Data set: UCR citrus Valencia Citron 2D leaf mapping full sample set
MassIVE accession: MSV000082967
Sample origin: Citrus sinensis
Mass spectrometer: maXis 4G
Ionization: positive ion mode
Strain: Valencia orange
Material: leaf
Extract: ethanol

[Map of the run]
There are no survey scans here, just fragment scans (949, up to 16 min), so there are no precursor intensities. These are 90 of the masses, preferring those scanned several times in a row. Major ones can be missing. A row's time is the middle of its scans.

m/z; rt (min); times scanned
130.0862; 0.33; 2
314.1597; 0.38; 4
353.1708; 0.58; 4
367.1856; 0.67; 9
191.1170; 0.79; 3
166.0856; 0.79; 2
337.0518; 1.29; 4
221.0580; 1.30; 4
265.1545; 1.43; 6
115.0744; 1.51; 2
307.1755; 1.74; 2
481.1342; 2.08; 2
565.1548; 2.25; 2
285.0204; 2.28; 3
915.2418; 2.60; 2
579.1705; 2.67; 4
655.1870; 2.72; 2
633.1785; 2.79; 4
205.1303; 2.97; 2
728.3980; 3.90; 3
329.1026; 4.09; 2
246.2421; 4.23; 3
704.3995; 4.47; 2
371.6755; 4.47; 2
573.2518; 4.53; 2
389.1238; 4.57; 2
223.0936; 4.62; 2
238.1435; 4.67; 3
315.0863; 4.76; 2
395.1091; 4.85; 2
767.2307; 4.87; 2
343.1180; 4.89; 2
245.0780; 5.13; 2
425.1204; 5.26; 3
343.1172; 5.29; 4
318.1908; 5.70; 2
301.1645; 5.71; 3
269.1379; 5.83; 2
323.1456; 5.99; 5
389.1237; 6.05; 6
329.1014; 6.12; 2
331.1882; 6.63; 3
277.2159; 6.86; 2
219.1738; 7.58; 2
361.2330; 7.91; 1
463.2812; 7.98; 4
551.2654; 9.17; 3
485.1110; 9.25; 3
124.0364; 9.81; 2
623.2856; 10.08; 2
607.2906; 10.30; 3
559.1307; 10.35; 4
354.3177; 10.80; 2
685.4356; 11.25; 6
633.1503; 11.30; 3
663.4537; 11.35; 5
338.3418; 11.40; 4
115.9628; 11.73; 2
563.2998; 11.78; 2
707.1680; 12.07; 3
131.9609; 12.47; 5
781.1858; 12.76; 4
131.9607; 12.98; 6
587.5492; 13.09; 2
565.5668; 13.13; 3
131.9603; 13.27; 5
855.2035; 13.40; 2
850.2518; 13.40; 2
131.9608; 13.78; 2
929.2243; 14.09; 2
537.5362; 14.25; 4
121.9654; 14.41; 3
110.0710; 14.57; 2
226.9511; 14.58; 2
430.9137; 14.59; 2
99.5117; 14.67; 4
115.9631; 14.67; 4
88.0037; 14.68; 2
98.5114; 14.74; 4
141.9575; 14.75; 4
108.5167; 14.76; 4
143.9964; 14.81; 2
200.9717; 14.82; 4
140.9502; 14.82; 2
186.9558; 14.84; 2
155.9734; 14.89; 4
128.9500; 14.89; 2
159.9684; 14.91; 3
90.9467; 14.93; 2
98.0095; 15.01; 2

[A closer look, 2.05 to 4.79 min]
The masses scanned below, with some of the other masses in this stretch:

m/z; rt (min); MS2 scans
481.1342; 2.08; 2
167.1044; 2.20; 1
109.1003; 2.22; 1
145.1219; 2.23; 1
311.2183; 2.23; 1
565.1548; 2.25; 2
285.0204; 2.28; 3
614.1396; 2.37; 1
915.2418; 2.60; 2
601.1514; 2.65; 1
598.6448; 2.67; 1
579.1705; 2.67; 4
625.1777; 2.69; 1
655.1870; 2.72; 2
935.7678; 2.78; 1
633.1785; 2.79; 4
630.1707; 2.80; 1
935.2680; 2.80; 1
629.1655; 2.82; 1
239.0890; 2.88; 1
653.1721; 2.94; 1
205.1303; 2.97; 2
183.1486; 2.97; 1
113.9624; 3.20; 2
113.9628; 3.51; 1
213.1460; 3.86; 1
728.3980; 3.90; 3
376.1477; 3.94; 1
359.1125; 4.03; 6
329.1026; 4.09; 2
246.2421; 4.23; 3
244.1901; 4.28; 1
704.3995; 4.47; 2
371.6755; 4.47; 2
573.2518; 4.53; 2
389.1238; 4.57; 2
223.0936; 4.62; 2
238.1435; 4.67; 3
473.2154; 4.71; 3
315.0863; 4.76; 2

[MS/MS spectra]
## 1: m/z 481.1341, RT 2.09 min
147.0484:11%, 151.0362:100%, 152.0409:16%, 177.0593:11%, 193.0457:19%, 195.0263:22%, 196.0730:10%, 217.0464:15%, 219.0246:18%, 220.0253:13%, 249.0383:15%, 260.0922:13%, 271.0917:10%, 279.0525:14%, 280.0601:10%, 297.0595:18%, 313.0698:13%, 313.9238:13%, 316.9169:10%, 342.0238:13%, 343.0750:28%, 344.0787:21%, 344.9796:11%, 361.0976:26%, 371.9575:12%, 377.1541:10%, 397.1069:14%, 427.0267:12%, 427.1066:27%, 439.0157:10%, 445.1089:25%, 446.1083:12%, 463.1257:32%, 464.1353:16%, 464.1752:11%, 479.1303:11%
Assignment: Formula only (level 4): ion C21H18FN8O5+; adduct uncertain.
Peak assignments: 377.1541 C20H18FN6O+; 427.1066 C21H12FN8O2+; 463.1257 C21H16FN8O4+

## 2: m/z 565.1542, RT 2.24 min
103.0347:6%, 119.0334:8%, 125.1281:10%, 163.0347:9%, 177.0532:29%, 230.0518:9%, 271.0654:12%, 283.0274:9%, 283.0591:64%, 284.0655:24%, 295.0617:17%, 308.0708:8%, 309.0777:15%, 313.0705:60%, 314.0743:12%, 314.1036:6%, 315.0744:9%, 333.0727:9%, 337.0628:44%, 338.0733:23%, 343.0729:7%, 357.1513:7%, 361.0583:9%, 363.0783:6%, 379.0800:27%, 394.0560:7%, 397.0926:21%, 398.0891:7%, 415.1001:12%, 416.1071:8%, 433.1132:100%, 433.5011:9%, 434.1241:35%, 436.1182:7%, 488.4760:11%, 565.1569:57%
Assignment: [M+H]+ of C26H28O14. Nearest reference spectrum Isovitexin 2''-O-arabinoside, C(O)C1OC(c2c(O)cc3oc(-c4ccc(O)cc4)cc(=O)c3c2O)C(OC2OCC(O)C(O)C2O)C(O)C1O; the fit is partial, so an isomer is as likely.
Peak assignments: 271.0654 C8H15O10+; 283.0591 C16H11O5+; 295.0617 C17H11O5+; 313.0705 C17H13O6+; 337.0628 C8H17O14+; 397.0926 C21H17O8+; 415.1001 C21H19O9+; 433.1132 C21H21O10+; 565.1569 C26H29O14+ (precursor)

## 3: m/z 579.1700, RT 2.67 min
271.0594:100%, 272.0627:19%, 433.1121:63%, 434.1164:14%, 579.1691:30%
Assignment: The ion is C27H31O14+. (p = 1.00).
Peak assignments: 271.0594 C15H11O5+; 433.1121 C21H21O10+; 579.1691 C27H31O14+ (precursor)

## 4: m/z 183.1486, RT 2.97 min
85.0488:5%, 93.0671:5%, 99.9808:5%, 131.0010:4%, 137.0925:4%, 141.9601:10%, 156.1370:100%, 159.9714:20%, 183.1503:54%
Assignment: Ion C10H19N2O+, likely [M+H]+ of C10H18N2O; structure open. (p = 0.78).
Peak assignments: 156.1370 C9H18NO+; 183.1503 C10H19N2O+ (precursor)

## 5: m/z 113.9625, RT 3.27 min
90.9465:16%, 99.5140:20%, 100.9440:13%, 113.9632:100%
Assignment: Likely iron adduct ion: FeC2H4NO+. This scan alone may not settle the call. (p = 0.92)

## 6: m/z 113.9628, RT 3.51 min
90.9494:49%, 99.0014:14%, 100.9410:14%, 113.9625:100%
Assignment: Reads as inorganic or metal-containing ion. (p = 0.80)

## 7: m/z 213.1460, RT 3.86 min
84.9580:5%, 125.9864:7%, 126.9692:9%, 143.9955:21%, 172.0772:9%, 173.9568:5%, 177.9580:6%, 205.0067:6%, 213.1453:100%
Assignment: The ion is C10H22NaO3+. This ion alone may not settle the call.

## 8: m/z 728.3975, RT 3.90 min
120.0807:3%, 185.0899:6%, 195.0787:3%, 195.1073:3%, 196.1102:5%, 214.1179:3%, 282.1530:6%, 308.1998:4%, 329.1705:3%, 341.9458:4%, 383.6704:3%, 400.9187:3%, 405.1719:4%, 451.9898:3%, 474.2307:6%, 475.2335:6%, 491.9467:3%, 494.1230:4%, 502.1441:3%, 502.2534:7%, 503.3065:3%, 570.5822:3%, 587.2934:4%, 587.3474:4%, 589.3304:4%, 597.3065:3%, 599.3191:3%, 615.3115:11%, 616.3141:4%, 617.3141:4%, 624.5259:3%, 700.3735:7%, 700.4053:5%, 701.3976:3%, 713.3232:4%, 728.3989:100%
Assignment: Best ion formula, uncertain: C36H54N7O9+. This scan alone may not settle the call. (p = 0.75).
Peak assignments: 120.0807 C8H10N+; 195.1073 C5H15N4O4+; 196.1102 C14H14N+; 214.1179 C9H16N3O3+; 308.1998 C21H26NO+; 587.2934 C31H43N2O9+; 617.3141 C31H45N4O9+; 700.4053 C35H54N7O8+; 728.3989 C36H54N7O9+ (precursor)
Possible structures for C36H53N7O9 [M+H]+ (probability): CC(C)CC1NC(=O)C(Cc2ccc(O)cc2)NC(=O)CNC(=O)C(CO)NC(=O)C2CCCN2C(=O)C2CCCN2C(=O)C(CC(C)C)NC1=O, p=0.10; not listed, p=0.90

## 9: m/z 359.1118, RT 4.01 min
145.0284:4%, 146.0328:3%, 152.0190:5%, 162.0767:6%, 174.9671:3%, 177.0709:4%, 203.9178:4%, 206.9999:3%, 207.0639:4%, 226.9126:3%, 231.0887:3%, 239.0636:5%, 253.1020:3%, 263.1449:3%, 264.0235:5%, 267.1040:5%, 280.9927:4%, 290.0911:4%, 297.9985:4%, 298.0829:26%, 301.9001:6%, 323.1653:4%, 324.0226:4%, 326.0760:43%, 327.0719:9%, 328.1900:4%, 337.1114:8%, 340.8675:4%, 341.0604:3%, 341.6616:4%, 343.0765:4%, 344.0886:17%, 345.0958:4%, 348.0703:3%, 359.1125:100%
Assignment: Ion C19H19O7+, likely [M+H]+ of C19H18O7; structure open. (p = 0.81). Class: Flavonoids.
Peak assignments: 145.0284 C9H5O2+; 207.0639 C11H11O4+; 345.0958 C18H17O7+; 359.1125 C19H19O7+ (precursor)

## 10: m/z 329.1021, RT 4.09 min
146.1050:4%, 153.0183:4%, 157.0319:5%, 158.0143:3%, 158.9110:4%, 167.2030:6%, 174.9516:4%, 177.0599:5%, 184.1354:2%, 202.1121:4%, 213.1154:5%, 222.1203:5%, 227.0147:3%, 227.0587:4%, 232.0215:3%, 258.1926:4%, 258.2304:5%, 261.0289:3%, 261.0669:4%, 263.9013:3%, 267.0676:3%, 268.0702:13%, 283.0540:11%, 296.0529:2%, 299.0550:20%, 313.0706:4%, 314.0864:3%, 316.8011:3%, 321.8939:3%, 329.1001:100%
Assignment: Ion C18H17O6+, likely [M+H]+ of C18H16O6; structure open.

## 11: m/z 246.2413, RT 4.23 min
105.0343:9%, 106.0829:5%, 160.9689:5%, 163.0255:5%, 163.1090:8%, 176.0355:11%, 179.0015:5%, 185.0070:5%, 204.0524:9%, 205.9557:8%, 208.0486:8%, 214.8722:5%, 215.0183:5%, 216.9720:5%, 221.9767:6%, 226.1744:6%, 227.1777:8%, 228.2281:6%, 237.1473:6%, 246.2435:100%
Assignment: Best ion formula, uncertain: C14H32NO2+. This scan alone may not settle the call.

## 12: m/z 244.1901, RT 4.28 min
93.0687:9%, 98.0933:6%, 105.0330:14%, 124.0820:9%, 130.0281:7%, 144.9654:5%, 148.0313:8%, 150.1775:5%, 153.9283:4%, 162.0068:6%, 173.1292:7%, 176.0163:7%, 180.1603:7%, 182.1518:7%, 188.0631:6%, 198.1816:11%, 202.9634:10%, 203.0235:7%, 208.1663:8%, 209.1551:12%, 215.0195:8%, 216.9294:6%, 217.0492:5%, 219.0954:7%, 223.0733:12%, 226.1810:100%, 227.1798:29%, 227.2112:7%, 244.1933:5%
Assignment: Ion C13H26NO3+, likely [M+H]+ of C13H25NO3; structure open. (p = 0.77).
Peak assignments: 93.0687 C7H9+; 105.0330 C7H5O+; 182.1518 C11H20NO+; 226.1810 C13H24NO2+

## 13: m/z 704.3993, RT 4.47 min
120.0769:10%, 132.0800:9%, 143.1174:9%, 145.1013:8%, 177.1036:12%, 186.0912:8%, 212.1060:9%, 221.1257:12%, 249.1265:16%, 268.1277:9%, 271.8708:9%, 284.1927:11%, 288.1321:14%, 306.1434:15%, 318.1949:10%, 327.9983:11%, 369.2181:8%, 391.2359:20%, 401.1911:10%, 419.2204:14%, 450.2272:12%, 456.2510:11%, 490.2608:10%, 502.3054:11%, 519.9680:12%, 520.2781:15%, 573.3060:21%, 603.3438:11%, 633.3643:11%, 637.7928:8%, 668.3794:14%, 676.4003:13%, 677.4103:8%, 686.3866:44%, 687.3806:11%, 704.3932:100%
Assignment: Ion C34H54N7O9+, likely [M+H]+ of C34H53N7O9; structure open. This scan alone may not settle the call. (p = 0.82).
Peak assignments: 120.0769 C3H10N3O2+; 132.0800 C9H10N+; 143.1174 C7H15N2O+; 145.1013 C11H13+; 186.0912 C12H12NO+; 212.1060 C14H14NO+; 249.1265 C18H17O+; 284.1927 C9H26N5O5+; 318.1949 C21H24N3+; 456.2510 C25H34N3O5+; 502.3054 C31H40N3O3+; 520.2781 C25H38N5O7+; 603.3438 C30H47N6O7+; 633.3643 C31H49N6O8+; 668.3794 C34H50N7O7+; 676.4003 C33H54N7O8+; 686.3866 C34H52N7O8+; 704.3932 C34H54N7O9+ (precursor)

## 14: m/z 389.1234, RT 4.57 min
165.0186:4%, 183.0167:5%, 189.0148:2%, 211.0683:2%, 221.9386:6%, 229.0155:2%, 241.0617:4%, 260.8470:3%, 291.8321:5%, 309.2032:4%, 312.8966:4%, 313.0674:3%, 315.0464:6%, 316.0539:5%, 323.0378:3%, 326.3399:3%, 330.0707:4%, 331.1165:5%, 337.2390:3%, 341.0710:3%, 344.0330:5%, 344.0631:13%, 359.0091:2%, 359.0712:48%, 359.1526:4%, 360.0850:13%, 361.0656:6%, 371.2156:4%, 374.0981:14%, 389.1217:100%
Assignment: Ion C20H21O8+, likely [M+H]+ of C20H20O8; structure open.

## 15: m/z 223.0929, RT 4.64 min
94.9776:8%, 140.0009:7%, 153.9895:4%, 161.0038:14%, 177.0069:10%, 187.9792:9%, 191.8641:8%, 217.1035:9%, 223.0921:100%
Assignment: Best ion formula, uncertain: C10H16NaO4+. This ion alone may not settle the call.

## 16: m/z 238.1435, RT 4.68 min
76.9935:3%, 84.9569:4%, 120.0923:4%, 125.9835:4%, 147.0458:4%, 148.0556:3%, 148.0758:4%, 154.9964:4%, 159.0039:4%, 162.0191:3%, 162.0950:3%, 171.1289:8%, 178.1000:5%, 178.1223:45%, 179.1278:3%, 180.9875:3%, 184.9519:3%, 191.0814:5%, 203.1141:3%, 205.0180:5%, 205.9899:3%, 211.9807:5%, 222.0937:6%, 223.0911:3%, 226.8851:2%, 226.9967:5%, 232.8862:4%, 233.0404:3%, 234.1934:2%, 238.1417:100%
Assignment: Best ion formula, uncertain: C13H20NO3+. (p = 0.57).
Peak assignments: 148.0758 C9H10NO+; 178.1223 C11H16NO+; 238.1417 C13H20NO3+ (precursor)

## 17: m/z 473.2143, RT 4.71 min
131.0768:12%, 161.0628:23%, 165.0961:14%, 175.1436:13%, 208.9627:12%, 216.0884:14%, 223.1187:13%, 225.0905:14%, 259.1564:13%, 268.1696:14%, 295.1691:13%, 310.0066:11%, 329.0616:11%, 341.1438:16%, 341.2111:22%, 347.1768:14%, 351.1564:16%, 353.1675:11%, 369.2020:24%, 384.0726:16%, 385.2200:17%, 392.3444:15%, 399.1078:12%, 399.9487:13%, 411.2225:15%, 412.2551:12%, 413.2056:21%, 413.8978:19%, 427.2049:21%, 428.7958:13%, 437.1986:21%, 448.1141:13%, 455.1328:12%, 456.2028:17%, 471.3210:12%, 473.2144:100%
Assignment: Best ion formula, uncertain: C26H33O8+. This scan alone may not settle the call. Some main peaks are unassigned, so the spectrum may be mixed.

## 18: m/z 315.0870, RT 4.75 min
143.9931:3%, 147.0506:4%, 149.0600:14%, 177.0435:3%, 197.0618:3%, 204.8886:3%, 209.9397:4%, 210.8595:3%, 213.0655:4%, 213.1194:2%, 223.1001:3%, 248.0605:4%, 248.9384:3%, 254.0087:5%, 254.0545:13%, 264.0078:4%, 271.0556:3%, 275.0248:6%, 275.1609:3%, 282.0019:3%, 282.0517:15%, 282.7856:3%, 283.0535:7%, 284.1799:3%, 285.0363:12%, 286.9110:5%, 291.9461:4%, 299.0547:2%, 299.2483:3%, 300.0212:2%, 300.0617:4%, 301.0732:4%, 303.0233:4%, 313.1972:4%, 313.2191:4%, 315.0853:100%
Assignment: Ion C17H15O6+, likely [M+H]+ of C17H14O6; structure open.

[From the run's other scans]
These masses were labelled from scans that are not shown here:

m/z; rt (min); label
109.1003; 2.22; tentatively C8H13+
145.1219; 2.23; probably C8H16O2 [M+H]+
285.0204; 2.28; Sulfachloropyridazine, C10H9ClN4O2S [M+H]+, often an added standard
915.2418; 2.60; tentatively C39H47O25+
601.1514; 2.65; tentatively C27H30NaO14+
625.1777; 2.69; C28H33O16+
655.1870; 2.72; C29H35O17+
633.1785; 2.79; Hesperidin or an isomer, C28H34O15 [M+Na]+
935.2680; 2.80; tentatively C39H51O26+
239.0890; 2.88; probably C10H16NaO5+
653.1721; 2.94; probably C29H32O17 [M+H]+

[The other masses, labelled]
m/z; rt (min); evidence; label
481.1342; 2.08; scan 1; C21H18FN8O5+
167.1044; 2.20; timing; probably [M+Na]+ of the molecule that gives 145.1219 (C8H16O2)
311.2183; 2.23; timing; probably [2M+Na]+ of the molecule that gives 145.1219 (C8H16O2)
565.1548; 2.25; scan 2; tentatively Isovitexin 2''-O-arabinoside or an isomer, C26H28O14 [M+H]+
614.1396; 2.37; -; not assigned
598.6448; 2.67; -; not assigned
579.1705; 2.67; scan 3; C27H31O14+
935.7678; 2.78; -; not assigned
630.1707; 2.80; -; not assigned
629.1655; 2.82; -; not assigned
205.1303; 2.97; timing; probably [M+Na]+ of the molecule that gives 183.1486 (C10H18N2O)
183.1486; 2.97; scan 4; probably C10H18N2O [M+H]+
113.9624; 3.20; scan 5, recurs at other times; probably an iron adduct ion (perhaps background, or a peak's tail)
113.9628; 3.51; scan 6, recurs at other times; probably an inorganic or metal-containing ion (perhaps background, or a peak's tail)
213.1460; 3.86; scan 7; probably C10H22NaO3+
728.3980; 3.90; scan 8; tentatively C36H54N7O9+
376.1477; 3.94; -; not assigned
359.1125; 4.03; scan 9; probably C19H18O7 [M+H]+
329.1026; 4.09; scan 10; probably C18H16O6 [M+H]+
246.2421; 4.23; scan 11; tentatively C14H32NO2+
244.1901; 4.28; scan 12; probably C13H25NO3 [M+H]+
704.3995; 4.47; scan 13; probably C34H53N7O9 [M+H]+
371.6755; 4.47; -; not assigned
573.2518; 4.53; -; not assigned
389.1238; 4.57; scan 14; probably C20H20O8 [M+H]+
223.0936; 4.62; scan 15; tentatively C10H16NaO4+
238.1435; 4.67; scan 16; tentatively C13H20NO3+
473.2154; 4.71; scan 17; tentatively C26H33O8+ (the spectrum may be mixed)
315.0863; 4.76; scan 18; probably C17H14O6 [M+H]+

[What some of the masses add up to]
- At 2.23 min, 3 masses probably come from one molecule, C8H16O2: 145.1219 [M+H]+, 167.1044 [M+Na]+ and 311.2183 [2M+Na]+.
- At 2.97 min, 2 masses probably come from one molecule, C10H18N2O: 183.1486 [M+H]+ and 205.1303 [M+Na]+.